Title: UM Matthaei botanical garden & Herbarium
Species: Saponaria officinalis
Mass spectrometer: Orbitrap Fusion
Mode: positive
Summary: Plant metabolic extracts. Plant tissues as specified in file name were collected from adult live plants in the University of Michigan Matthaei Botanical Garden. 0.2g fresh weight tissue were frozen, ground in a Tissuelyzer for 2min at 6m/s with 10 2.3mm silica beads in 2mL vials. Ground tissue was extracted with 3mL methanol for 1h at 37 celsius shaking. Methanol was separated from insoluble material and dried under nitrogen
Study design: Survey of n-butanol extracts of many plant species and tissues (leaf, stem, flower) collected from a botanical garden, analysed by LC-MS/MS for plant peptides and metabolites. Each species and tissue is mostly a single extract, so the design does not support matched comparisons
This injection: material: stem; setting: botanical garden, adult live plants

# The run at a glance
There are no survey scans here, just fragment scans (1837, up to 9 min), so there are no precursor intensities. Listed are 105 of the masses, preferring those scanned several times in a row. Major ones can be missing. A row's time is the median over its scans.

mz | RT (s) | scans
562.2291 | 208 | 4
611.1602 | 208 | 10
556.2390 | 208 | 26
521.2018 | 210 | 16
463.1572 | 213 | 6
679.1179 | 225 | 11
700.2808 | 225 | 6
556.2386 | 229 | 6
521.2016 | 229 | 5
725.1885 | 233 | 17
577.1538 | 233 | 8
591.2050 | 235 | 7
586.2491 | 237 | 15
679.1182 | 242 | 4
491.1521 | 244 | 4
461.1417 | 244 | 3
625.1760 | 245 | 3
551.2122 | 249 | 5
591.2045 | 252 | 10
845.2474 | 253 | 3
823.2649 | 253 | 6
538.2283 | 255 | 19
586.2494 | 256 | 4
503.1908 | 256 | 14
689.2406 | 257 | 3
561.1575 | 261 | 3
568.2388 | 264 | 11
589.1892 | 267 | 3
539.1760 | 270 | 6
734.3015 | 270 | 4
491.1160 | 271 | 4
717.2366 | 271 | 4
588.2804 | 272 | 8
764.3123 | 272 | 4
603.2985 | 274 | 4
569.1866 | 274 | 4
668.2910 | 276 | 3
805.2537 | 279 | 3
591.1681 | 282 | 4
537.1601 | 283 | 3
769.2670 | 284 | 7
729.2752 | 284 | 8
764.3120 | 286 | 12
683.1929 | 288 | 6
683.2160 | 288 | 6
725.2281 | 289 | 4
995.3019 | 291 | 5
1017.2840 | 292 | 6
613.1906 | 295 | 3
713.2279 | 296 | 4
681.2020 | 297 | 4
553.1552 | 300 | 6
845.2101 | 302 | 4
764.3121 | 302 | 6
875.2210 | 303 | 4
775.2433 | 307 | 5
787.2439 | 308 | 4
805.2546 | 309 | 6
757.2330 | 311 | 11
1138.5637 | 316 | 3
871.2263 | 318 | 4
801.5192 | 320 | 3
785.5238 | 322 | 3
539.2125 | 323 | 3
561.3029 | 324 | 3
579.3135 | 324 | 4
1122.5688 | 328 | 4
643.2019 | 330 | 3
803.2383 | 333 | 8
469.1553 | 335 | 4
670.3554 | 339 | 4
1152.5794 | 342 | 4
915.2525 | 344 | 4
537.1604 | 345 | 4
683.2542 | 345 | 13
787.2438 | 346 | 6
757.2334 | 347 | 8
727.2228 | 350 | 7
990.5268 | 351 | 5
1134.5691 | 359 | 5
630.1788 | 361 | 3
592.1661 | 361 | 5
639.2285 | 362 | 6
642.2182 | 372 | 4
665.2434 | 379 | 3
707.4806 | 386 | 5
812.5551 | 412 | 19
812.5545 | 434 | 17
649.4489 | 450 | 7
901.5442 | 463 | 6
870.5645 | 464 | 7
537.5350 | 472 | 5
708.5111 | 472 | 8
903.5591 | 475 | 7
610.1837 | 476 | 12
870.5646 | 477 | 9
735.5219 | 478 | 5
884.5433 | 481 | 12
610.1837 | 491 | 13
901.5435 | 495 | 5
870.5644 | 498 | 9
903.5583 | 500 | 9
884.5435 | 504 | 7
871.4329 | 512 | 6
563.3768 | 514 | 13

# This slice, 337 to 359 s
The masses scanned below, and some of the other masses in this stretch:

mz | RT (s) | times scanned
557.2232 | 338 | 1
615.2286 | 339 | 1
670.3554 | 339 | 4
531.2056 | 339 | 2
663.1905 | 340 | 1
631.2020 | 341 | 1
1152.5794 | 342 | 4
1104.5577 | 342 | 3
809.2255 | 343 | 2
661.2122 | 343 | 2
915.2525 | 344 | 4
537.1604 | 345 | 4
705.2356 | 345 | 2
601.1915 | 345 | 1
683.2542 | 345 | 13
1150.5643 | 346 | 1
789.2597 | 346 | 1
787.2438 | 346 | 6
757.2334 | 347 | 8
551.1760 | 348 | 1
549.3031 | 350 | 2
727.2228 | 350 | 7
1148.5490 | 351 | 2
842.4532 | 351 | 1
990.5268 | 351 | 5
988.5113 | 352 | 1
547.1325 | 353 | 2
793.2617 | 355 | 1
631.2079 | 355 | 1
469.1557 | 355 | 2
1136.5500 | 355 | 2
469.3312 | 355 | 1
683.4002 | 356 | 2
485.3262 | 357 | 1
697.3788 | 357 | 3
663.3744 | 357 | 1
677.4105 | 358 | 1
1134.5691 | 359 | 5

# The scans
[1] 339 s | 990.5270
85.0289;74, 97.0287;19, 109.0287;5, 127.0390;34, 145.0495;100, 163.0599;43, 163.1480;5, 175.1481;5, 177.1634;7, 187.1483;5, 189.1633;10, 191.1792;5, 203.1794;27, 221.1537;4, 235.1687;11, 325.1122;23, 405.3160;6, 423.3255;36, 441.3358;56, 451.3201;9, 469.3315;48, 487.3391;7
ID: Tentatively CC1(C)CCC2(C(=O)OC3OC(COC4OC(CO)C(O)C(O)C4O)C(O)C(O)C3O)CCC3(C)C(=CCC4C5(C)CCC(OC6OC(CO)C(O)C(O)C6O)C(C)(C(=O)O)C5CCC43C)C2C1 or a related isomer (C48H76O20, [M+NH4]+). (p = 0.52).
Ranked candidates for C48H76O20 [M+NH4]+:
9% CC1(C)CCC2(C(=O)OC3OC(COC4OC(CO)C(O)C(O)C4O)C(O)C(O)C3O)CCC3(C)C(=CCC4C5(C)CCC(OC6OC(CO)C(O)C(O)C6O)C(C)(C(=O)O)C5CCC43C)C2C1
8% CC1(C)CCC2(C(=O)OC3OC(COC4OC(CO)C(O)C(O)C4O)C(O)C(OC4OC(CO)C(O)C(O)C4O)C3O)CCC3(C)C(=CCC4C5(C)CCC(O)C(C)(C(=O)O)C5CCC43C)C2C1
83% something else
Peak formulas, by exact mass:
469.3315 C30H45O4+
451.3201 C30H43O3+
441.3358 C29H45O3+
423.3255 C29H43O2+
405.3160 C29H41O+
325.1122 C12H21O10+
235.1687 C15H23O2+
221.1537 C14H21O2+
203.1794 C15H23+
191.1792 C14H23+
189.1633 C14H21+
187.1483 C14H19+
177.1634 C13H21+
175.1481 C13H19+
163.1480 C12H19+
163.0599 C6H11O5+
145.0495 C6H9O4+
109.0287 C6H5O2+
97.0287 C5H5O2+
85.0289 C4H5O2+

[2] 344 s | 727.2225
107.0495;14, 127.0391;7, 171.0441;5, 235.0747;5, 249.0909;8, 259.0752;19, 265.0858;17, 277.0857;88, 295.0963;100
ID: Ranked ion formulas (unconfirmed): C36H39O16+ 0.87. Top candidate: [M+H]+ of C36H38O16. Under C36H39O16+: assigned ions: 295.0963 C18H15O4+, 277.0857 C18H13O3+, 265.0858 C17H13O3+, 259.0752 C18H11O2+, 249.0909 C17H13O2+, 235.0747 C16H11O2+, 171.0441 C11H7O2+, 107.0495 C7H7O+. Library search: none.

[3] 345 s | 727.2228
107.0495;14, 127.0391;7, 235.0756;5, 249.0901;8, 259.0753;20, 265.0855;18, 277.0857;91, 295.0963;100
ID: C36H39O16+ fits the precursor's mass; [M+H]+ of C36H38O16. Structure not assigned.
Peak formulas, by exact mass:
295.0963 C18H15O4+
277.0857 C18H13O3+
265.0855 C17H13O3+
259.0753 C18H11O2+
249.0901 C17H13O2+
235.0756 C16H11O2+
107.0495 C7H7O+

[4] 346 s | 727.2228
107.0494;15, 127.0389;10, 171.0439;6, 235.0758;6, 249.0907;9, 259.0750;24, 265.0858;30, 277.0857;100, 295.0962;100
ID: Ranked ion formulas (unconfirmed): C36H39O16+ 0.90. Top candidate: [M+H]+ of C36H38O16. Under C36H39O16+: fragment formulas: 295.0962 C18H15O4+, 277.0857 C18H13O3+, 265.0858 C17H13O3+, 259.0750 C18H11O2+, 249.0907 C17H13O2+, 235.0758 C16H11O2+, 171.0439 C11H7O2+, 107.0494 C7H7O+. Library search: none.

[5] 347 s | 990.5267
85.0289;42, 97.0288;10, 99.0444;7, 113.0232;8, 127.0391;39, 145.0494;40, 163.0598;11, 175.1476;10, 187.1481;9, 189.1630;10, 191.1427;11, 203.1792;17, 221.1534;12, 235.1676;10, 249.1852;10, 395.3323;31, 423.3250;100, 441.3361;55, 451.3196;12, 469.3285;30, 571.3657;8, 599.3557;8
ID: Tentatively CC1(C)CCC2(C(=O)OC3OC(COC4OC(CO)C(O)C(O)C4O)C(O)C(O)C3O)CCC3(C)C(=CCC4C5(C)CCC(OC6OC(CO)C(O)C(O)C6O)C(C)(C(=O)O)C5CCC43C)C2C1 or a related isomer (C48H76O20, [M+NH4]+). (p = 0.52).
Ranked candidates for C48H76O20 [M+NH4]+:
9% CC1(C)CCC2(C(=O)OC3OC(COC4OC(CO)C(O)C(O)C4O)C(O)C(O)C3O)CCC3(C)C(=CCC4C5(C)CCC(OC6OC(CO)C(O)C(O)C6O)C(C)(C(=O)O)C5CCC43C)C2C1
8% CC1(C)CCC2(C(=O)OC3OC(COC4OC(CO)C(O)C(O)C4O)C(O)C(OC4OC(CO)C(O)C(O)C4O)C3O)CCC3(C)C(=CCC4C5(C)CCC(O)C(C)(C(=O)O)C5CCC43C)C2C1
83% something else
Peak formulas, by exact mass:
451.3196 C30H43O3+
441.3361 C29H45O3+
423.3250 C29H43O2+
249.1852 C16H25O2+
221.1534 C14H21O2+
203.1792 C15H23+
191.1427 C13H19O+
189.1630 C14H21+
187.1481 C14H19+
175.1476 C13H19+
163.0598 C6H11O5+
145.0494 C6H9O4+
113.0232 C5H5O3+
99.0444 C5H7O2+
97.0288 C5H5O2+
85.0289 C4H5O2+

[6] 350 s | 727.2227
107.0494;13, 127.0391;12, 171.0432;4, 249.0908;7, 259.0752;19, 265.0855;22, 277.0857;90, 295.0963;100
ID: Best formula C36H38O16 as [M+H]+; not identified further.
Peak formulas, by exact mass:
295.0963 C18H15O4+
277.0857 C18H13O3+
265.0855 C17H13O3+
259.0752 C18H11O2+
249.0908 C17H13O2+
171.0432 C11H7O2+
107.0494 C7H7O+

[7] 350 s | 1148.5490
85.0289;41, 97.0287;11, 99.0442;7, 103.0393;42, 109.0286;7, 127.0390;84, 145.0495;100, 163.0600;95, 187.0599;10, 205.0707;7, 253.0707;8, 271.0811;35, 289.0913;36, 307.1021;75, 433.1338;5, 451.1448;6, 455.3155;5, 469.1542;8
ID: Low-mass fragments fit 163.0600 C6H11O5+, 145.0495 C6H9O4+, 109.0286 C6H5O2+, 103.0393 C4H7O3+, 99.0442 C5H7O2+, 97.0287 C5H5O2+. Commonly read as 163.0600 (hexose oxonium), though other structures fit. Formula: undetermined. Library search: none.

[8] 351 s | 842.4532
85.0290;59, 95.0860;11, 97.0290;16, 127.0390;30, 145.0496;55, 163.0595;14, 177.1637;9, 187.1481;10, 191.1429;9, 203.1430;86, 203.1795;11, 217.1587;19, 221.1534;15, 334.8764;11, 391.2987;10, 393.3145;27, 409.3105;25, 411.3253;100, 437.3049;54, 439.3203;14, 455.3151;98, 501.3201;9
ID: C42H68NO16+; most likely C42H64O16 as [M+NH4]+. No structure assigned. (p = 0.82).
Peak formulas, by exact mass:
501.3201 C30H45O6+
455.3151 C29H43O4+
439.3203 C29H43O3+
437.3049 C29H41O3+
411.3253 C28H43O2+
409.3105 C28H41O2+
393.3145 C28H41O+
391.2987 C28H39O+
221.1534 C14H21O2+
217.1587 C15H21O+
203.1795 C15H23+
203.1430 C14H19O+
191.1429 C13H19O+
187.1481 C14H19+
177.1637 C13H21+
163.0595 C6H11O5+
145.0496 C6H9O4+
97.0290 C5H5O2+
95.0860 C7H11+
85.0290 C4H5O2+

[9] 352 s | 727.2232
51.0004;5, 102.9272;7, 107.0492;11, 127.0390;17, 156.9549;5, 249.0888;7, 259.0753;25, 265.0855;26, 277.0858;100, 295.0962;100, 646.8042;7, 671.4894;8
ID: Best formula C36H38O16 as [M+H]+; not identified further.
Peak formulas, by exact mass:
295.0962 C18H15O4+
277.0858 C18H13O3+
265.0855 C17H13O3+
259.0753 C18H11O2+
107.0492 C7H7O+

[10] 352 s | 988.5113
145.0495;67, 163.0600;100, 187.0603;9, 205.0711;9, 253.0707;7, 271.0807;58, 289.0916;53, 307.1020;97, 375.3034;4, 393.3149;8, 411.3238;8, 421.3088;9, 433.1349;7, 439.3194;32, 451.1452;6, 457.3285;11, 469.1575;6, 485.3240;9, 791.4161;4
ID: C48H78NO20+; most likely C48H74O20 as [M+NH4]+. No structure assigned. (p = 0.99).
Ranked candidates for C48H74O20 [M+NH4]+:
19% C=C(C(=O)O)C1CCC2(C)C(CC=C3C4CC(C)(C)CCC4(C(=O)OC4OC(COC5OC(COC(=O)CC(C)(O)CC(=O)O)C(O)C(O)C5O)C(O)C(O)C4O)C(O)CC32C)C1(C)CCCO
3% CC1(C)CCC2(C(=O)OC3OC(COC4OC(COC(=O)CC(C)(O)CC(=O)O)C(O)C(O)C4O)C(O)C(O)C3O)C(O)CC3(C)C(=CCC4C5(C)CCC(O)C(C)(C(=O)O)C5CCC43C)C2C1 (in silico)
78% something else
Peak formulas, by exact mass:
451.1452 C18H27O13+
439.3194 C29H43O3+
433.1349 C18H25O12+
393.3149 C28H41O+
307.1020 C12H19O9+
289.0916 C12H17O8+
271.0807 C12H15O7+
253.0707 C12H13O6+
205.0711 C8H13O6+
187.0603 C8H11O5+
163.0600 C6H11O5+
145.0495 C6H9O4+

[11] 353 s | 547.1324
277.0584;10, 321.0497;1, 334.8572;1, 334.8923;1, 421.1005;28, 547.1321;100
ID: Ion formula probably C26H24N2NaO10+. (p = 0.51).
Ranked candidates for C26H24N2O10 [M+Na]+:
42% CC(=O)c1nc(C(=O)OCC2OC(Oc3c(C)occc3=O)C(O)C(O)C2O)cc2c1[nH]c1ccccc12
58% something else
Peak formulas, by exact mass:
547.1321 C26H24N2NaO10+ (precursor)
421.1005 C20H18N2NaO7+
321.0497 C17H9N2O5+
277.0584 C14H10N2NaO3+

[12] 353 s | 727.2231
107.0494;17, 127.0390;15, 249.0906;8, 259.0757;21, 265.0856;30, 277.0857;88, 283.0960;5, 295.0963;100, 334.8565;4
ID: Best formula C36H38O16 as [M+H]+; not identified further.
Peak formulas, by exact mass:
295.0963 C18H15O4+
283.0960 C17H15O4+
277.0857 C18H13O3+
265.0856 C17H13O3+
259.0757 C18H11O2+
249.0906 C17H13O2+
107.0494 C7H7O+

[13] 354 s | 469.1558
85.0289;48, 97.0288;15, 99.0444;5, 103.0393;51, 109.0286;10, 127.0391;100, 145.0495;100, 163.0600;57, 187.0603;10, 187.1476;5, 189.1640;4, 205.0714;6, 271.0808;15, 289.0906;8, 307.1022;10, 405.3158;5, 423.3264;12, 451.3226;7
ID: Composition C18H29O14+; not identified further. (p = 0.98).
Peak formulas, by exact mass:
307.1022 C12H19O9+
271.0808 C12H15O7+
205.0714 C8H13O6+
189.1640 C14H21+
187.1476 C14H19+
187.0603 C8H11O5+
163.0600 C6H11O5+
145.0495 C6H9O4+
109.0286 C6H5O2+
103.0393 C4H7O3+
99.0444 C5H7O2+
97.0288 C5H5O2+
85.0289 C4H5O2+

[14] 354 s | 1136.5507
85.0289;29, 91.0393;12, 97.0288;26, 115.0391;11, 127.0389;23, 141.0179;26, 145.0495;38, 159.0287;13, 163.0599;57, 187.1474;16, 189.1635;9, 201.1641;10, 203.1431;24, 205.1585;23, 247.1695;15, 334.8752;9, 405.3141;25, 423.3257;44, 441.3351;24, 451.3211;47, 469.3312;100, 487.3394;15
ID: Low-mass fragments fit 163.0599 C6H11O5+, 159.0287 C6H7O5+, 145.0495 C6H9O4+, 141.0179 C6H5O4+, 115.0391 C5H7O3+, 97.0288 C5H5O2+, 91.0393 C3H7O3+. Commonly read as 163.0599 (hexose oxonium), though other structures fit. Formula: undetermined. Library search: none.

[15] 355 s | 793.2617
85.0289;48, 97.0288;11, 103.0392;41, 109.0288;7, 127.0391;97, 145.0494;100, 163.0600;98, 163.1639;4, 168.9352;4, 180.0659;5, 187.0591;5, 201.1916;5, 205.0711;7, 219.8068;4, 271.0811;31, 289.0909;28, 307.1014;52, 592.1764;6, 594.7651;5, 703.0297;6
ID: Ion formula probably C30H49O24+. (p = 0.65).
Peak formulas, by exact mass:
307.1014 C12H19O9+
289.0909 C12H17O8+
271.0811 C12H15O7+
205.0711 C8H13O6+
187.0591 C8H11O5+
163.0600 C6H11O5+
145.0494 C6H9O4+
109.0288 C6H5O2+
103.0392 C4H7O3+
97.0288 C5H5O2+
85.0289 C4H5O2+

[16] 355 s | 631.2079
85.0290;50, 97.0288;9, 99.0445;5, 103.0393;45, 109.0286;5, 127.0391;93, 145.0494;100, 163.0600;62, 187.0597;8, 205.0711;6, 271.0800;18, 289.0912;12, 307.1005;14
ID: Composition C24H39O19+; not identified further. (p = 0.99).
Peak formulas, by exact mass:
289.0912 C12H17O8+
205.0711 C8H13O6+
187.0597 C8H11O5+
163.0600 C6H11O5+
145.0494 C6H9O4+
109.0286 C6H5O2+
103.0393 C4H7O3+
99.0445 C5H7O2+
97.0288 C5H5O2+
85.0290 C4H5O2+

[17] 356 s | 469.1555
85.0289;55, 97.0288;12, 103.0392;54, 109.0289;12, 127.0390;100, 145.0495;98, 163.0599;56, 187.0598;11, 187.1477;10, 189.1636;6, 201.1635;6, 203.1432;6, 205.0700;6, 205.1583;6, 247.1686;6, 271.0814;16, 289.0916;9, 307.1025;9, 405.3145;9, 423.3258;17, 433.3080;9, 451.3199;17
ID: Composition C18H29O14+; not identified further. (p = 0.98).
Peak formulas, by exact mass:
307.1025 C12H19O9+
289.0916 C12H17O8+
271.0814 C12H15O7+
205.1583 C14H21O+
205.0700 C8H13O6+
203.1432 C14H19O+
201.1635 C15H21+
189.1636 C14H21+
187.1477 C14H19+
187.0598 C8H11O5+
163.0599 C6H11O5+
145.0495 C6H9O4+
109.0289 C6H5O2+
103.0392 C4H7O3+
97.0288 C5H5O2+
85.0289 C4H5O2+

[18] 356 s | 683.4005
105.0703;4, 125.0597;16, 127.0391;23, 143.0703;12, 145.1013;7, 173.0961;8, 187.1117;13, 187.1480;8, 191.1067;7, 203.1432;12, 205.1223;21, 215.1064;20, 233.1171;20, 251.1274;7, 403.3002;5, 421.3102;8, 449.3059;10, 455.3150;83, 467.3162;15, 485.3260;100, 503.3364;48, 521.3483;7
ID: C36H59O12+; most likely C36H58O12 as [M+H]+. No structure assigned. (p = 0.94).
Peak formulas, by exact mass:
521.3483 C30H49O7+
503.3364 C30H47O6+
485.3260 C30H45O5+
455.3150 C29H43O4+
251.1274 C14H19O4+
233.1171 C14H17O3+
215.1064 C14H15O2+
205.1223 C13H17O2+
203.1432 C14H19O+
191.1067 C12H15O2+
187.1480 C14H19+
187.1117 C13H15O+
173.0961 C12H13O+
145.1013 C11H13+
143.0703 C7H11O3+
125.0597 C7H9O2+
105.0703 C8H9+

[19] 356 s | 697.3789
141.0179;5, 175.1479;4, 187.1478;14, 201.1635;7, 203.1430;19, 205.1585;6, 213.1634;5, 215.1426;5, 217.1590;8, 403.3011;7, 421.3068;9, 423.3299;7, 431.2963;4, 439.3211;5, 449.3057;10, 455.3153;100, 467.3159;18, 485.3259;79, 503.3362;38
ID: C36H57O13+; most likely C36H56O13 as [M+H]+. No structure assigned. (p = 0.99).
Peak formulas, by exact mass:
503.3362 C30H47O6+
485.3259 C30H45O5+
467.3159 C30H43O4+
455.3153 C29H43O4+
439.3211 C29H43O3+
217.1590 C15H21O+
215.1426 C15H19O+
213.1634 C16H21+
205.1585 C14H21O+
203.1430 C14H19O+
201.1635 C15H21+
187.1478 C14H19+
175.1479 C13H19+
141.0179 C6H5O4+

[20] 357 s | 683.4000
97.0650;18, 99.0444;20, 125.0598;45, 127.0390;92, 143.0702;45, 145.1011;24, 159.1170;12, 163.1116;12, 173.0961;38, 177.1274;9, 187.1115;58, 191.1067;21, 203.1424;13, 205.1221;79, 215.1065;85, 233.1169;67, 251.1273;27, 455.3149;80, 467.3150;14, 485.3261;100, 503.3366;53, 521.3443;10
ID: C36H59O12+; most likely C36H58O12 as [M+H]+. No structure assigned. (p = 0.98).
Ranked candidates for C36H58O12 [M+H]+:
16% 3-O-beta-D-Glucopyranosylplatycodigenin, CC1(C)CCC2(C(=O)O)C(O)CC3(C)C(=CCC4C5(C)CC(O)C(OC6OC(CO)C(O)C(O)C6O)C(CO)(CO)C5CCC43C)C2C1
4% CC1(C)CCC2(C(=O)OC3OC(CO)C(O)C(O)C3O)CCC3(C)C(=CCC4C5(C)CC(O)C(O)C(CO)(CO)C5CCC43C)C2C1O
80% something else
Peak formulas, by exact mass:
503.3366 C30H47O6+
485.3261 C30H45O5+
455.3149 C29H43O4+
251.1273 C14H19O4+
233.1169 C14H17O3+
215.1065 C14H15O2+
205.1221 C13H17O2+
203.1424 C14H19O+
191.1067 C12H15O2+
187.1115 C13H15O+
177.1274 C12H17O+
173.0961 C12H13O+
163.1116 C11H15O+
159.1170 C12H15+
145.1011 C11H13+
143.0702 C7H11O3+
125.0598 C7H9O2+
99.0444 C5H7O2+
97.0650 C6H9O+

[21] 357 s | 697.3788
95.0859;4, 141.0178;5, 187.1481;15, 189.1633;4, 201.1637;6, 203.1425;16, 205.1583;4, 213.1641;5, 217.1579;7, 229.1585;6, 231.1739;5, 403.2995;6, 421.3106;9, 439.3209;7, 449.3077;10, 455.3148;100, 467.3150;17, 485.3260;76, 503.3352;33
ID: C36H57O13+; most likely C36H56O13 as [M+H]+. No structure assigned. (p = 0.99).
Peak formulas, by exact mass:
503.3352 C30H47O6+
485.3260 C30H45O5+
467.3150 C30H43O4+
455.3148 C29H43O4+
439.3209 C29H43O3+
421.3106 C29H41O2+
231.1739 C16H23O+
229.1585 C16H21O+
217.1579 C15H21O+
213.1641 C16H21+
205.1583 C14H21O+
203.1425 C14H19O+
201.1637 C15H21+
189.1633 C14H21+
187.1481 C14H19+
141.0178 C6H5O4+
95.0859 C7H11+

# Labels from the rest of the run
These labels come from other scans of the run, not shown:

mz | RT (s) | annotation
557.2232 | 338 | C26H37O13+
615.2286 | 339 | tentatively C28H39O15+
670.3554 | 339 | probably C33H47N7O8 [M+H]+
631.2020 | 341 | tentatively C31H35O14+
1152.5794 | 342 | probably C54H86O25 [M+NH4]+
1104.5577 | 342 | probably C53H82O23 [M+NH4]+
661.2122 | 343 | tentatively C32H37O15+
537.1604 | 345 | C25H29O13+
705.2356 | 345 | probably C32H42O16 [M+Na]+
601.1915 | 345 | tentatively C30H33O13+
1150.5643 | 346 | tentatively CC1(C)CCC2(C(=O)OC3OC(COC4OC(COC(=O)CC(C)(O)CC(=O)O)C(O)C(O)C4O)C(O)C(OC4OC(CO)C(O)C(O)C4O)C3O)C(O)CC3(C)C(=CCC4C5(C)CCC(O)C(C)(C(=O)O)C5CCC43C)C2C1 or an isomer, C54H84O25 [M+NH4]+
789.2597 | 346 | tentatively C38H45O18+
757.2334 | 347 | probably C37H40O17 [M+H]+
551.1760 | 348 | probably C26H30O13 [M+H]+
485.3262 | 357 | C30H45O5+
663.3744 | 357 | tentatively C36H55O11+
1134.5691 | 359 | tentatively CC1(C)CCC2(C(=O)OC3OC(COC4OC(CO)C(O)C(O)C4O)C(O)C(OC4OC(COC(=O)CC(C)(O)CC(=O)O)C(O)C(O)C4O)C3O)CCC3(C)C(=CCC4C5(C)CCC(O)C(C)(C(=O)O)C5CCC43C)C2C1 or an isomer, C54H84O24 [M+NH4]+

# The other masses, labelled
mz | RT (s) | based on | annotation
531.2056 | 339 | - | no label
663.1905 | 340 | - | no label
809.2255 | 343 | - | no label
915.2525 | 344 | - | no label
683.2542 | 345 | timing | probably [M+H]+ of the molecule that gives 705.2356 (C32H42O16)
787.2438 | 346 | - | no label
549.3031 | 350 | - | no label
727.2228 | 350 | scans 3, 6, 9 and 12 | probably C36H38O16 [M+H]+
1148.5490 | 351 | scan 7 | no label
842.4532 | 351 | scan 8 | probably C42H64O16 [M+NH4]+
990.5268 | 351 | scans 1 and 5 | tentatively CC1(C)CCC2(C(=O)OC3OC(COC4OC(CO)C(O)C(O)C4O)C(O)C(O)C3O)CCC3(C)C(=CCC4C5(C)CCC(OC6OC(CO)C(O)C(O)C6O)C(C)(C(=O)O)C5CCC43C)C2C1 or an isomer, C48H76O20 [M+NH4]+
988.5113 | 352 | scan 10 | probably C48H74O20 [M+NH4]+
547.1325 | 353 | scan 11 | tentatively C26H24N2NaO10+
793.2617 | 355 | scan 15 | tentatively C30H49O24+
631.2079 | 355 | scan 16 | C24H39O19+
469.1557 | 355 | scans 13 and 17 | C18H29O14+
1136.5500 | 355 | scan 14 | no label
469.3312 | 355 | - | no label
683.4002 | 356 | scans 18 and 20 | probably C36H58O12 [M+H]+
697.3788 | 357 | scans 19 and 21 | probably C36H56O13 [M+H]+
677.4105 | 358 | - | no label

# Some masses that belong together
- At 345 s, 2 masses probably come from one molecule, C32H42O16: 705.2356 [M+Na]+ and 683.2542 [M+H]+.